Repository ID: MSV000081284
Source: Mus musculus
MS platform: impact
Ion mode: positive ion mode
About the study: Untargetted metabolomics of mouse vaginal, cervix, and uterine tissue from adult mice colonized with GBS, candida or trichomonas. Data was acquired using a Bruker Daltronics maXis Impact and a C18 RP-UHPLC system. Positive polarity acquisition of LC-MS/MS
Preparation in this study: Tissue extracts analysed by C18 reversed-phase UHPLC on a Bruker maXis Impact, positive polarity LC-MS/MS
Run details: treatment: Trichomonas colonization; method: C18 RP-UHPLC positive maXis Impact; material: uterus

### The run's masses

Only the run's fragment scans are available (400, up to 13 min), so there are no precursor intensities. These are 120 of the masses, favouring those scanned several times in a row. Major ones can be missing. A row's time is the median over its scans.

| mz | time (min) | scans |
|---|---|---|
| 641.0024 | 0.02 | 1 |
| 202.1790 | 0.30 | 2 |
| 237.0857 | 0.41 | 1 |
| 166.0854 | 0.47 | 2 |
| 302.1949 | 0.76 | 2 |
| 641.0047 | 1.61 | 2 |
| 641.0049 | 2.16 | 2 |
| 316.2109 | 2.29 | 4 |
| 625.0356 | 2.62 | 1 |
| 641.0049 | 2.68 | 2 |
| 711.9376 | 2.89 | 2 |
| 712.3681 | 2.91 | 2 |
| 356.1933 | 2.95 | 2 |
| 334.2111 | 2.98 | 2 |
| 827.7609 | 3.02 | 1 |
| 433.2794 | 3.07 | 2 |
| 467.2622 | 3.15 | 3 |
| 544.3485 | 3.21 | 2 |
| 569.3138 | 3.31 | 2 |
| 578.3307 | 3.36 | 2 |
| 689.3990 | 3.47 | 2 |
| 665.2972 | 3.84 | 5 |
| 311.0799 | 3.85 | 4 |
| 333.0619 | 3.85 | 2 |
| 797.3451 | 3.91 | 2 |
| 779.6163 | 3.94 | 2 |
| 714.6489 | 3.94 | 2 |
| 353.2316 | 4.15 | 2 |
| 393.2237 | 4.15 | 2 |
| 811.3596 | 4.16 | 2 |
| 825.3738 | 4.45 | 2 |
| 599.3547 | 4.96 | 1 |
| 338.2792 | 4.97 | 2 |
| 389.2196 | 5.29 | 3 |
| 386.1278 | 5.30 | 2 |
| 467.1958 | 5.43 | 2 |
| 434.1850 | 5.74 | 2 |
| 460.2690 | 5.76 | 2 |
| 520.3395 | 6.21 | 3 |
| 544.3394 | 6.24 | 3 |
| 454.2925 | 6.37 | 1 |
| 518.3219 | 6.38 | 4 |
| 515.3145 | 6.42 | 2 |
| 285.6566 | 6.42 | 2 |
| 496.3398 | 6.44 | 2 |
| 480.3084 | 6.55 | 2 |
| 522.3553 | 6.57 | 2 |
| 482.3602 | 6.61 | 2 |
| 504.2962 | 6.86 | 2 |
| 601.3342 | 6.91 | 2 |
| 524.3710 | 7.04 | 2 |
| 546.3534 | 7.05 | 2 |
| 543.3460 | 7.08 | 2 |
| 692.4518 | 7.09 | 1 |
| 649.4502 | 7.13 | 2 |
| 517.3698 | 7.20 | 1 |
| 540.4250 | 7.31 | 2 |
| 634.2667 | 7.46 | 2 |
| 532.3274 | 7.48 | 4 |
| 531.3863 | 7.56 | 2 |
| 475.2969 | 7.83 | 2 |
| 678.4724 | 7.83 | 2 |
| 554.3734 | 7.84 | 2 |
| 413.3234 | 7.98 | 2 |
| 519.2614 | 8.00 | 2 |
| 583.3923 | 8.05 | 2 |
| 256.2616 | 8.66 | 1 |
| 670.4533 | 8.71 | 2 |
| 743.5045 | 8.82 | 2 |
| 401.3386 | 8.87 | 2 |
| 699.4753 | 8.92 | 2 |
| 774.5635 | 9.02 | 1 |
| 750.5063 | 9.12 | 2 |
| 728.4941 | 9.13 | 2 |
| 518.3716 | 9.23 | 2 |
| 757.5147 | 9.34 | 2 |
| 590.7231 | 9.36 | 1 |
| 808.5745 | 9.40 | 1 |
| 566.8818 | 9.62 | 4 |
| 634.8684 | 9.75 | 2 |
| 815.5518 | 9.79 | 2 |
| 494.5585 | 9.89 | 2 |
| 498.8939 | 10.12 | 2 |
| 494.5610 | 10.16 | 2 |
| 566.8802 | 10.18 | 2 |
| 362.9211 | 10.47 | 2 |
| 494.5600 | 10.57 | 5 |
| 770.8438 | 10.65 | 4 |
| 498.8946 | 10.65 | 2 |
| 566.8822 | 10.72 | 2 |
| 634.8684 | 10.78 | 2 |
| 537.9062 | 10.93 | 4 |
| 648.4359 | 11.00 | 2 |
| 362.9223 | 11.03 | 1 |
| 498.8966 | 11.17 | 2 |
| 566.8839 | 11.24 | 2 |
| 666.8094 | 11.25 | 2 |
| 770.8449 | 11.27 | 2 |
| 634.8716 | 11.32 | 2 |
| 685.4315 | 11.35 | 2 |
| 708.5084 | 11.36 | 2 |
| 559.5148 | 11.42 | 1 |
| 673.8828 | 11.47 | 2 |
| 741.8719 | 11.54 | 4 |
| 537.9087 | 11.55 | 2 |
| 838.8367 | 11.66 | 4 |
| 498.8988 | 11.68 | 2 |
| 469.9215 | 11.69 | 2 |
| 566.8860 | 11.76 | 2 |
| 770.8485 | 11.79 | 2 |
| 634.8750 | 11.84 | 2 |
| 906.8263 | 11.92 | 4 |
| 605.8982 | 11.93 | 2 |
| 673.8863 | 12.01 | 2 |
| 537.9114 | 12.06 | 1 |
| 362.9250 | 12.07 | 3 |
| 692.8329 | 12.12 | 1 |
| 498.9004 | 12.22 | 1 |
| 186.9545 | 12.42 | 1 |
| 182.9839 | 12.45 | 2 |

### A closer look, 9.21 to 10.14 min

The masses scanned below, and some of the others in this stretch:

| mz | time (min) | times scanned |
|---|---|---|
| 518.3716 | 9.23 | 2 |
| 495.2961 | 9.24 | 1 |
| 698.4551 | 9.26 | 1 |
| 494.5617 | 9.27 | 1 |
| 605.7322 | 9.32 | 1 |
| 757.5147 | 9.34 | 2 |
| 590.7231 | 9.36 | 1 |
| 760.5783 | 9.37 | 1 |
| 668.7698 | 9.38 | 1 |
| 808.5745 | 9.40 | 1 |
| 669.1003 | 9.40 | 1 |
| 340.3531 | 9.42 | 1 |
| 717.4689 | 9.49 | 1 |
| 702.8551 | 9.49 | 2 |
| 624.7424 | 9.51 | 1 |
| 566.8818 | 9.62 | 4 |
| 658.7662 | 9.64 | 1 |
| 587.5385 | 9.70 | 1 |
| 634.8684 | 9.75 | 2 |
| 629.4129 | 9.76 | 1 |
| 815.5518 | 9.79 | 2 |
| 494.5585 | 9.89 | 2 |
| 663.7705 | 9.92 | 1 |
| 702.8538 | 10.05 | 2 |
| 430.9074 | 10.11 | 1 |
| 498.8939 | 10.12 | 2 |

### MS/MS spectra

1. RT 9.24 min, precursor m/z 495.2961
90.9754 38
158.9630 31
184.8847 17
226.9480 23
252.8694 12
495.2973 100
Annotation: Tentative composition C29H45NaO3P+. Another ion of the same compound would help confirm this.

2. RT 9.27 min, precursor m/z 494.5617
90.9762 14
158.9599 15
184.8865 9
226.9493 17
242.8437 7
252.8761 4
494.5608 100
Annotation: Likely inorganic or metal-containing ion. A better scan would help confirm this.

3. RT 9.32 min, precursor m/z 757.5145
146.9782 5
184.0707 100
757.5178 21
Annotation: Tentative composition C40H74N2O9P+. A better scan would help confirm this.

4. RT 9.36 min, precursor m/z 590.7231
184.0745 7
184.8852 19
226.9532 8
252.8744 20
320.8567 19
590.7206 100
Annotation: Likely inorganic or metal-containing ion.

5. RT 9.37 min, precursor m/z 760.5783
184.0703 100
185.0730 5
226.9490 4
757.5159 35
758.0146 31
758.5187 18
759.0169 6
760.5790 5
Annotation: Composition C42H83NO8P+; not identified further.

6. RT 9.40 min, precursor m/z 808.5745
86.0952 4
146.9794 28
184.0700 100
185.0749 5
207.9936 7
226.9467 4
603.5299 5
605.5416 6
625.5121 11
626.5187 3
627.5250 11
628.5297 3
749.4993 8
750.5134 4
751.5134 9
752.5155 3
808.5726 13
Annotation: Tentative composition C46H81NO8P+. The selected precursor is its M+2 isotope peak.

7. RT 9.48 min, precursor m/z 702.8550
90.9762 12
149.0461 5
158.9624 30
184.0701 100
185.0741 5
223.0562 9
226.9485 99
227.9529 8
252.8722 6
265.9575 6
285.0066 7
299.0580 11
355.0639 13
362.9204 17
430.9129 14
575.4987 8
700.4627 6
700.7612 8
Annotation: Reads as salt cluster ion (C7H14O21P2Na9+). A better scan would help confirm this.

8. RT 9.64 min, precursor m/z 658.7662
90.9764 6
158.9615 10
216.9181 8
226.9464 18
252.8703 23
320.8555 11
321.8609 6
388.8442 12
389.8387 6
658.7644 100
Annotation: Likely inorganic or metal-containing ion.

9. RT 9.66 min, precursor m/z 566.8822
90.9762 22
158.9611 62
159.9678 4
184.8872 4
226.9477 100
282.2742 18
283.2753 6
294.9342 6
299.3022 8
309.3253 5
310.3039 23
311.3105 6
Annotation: Likely inorganic or metal-containing ion.

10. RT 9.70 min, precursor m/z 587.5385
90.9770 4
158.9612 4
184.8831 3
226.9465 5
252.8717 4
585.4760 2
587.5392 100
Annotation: Likely inorganic or metal-containing ion.

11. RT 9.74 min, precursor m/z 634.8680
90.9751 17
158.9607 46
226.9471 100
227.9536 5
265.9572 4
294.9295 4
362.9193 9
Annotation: Likely inorganic or metal-containing ion.

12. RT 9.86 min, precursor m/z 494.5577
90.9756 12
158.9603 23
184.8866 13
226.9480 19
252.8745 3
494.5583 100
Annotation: Likely inorganic or metal-containing ion.

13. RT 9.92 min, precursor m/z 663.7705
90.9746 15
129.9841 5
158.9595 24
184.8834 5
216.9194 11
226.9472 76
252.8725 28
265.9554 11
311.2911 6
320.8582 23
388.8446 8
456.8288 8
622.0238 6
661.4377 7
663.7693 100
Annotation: Likely inorganic or metal-containing ion.

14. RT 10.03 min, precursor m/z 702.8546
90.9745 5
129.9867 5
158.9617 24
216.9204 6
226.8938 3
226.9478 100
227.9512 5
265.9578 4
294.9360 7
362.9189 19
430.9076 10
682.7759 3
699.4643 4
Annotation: Reads as salt cluster ion (C7H14O21P2Na9+).

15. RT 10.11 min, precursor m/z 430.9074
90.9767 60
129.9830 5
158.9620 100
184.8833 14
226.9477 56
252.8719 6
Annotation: Likely inorganic or metal-containing ion.

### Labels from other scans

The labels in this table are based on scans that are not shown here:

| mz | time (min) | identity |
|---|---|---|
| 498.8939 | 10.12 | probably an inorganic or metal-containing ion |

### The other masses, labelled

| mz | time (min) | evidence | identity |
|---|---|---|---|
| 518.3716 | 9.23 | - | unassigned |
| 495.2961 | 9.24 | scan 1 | tentatively C29H45NaO3P+ |
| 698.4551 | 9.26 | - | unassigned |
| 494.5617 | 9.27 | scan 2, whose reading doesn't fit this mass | unassigned |
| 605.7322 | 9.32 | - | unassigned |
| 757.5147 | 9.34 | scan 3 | tentatively C40H74N2O9P+ |
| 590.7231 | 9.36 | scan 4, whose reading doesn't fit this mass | unassigned |
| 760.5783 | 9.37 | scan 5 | probably C42H83NO8P+ |
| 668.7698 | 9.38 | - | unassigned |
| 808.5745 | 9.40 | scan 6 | perhaps an isotope peak of C46H81NO8P+ |
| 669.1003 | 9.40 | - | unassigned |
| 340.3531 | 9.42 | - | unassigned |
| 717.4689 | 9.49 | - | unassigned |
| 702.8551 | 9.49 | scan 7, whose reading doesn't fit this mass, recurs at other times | unassigned (perhaps background, or a peak's tail) |
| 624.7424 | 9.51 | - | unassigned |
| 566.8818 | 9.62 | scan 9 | probably an inorganic or metal-containing ion |
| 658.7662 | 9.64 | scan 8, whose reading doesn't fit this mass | unassigned |
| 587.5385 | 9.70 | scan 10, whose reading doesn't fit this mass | unassigned |
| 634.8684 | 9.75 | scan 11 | probably an inorganic or metal-containing ion |
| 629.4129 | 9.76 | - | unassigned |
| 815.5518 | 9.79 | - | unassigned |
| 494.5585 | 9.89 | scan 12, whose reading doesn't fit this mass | unassigned |
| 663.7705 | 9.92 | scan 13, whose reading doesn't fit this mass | unassigned |
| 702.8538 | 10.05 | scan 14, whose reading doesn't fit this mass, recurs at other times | unassigned (perhaps background, or a peak's tail) |
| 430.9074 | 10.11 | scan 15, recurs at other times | probably an inorganic or metal-containing ion (perhaps background, or a peak's tail) |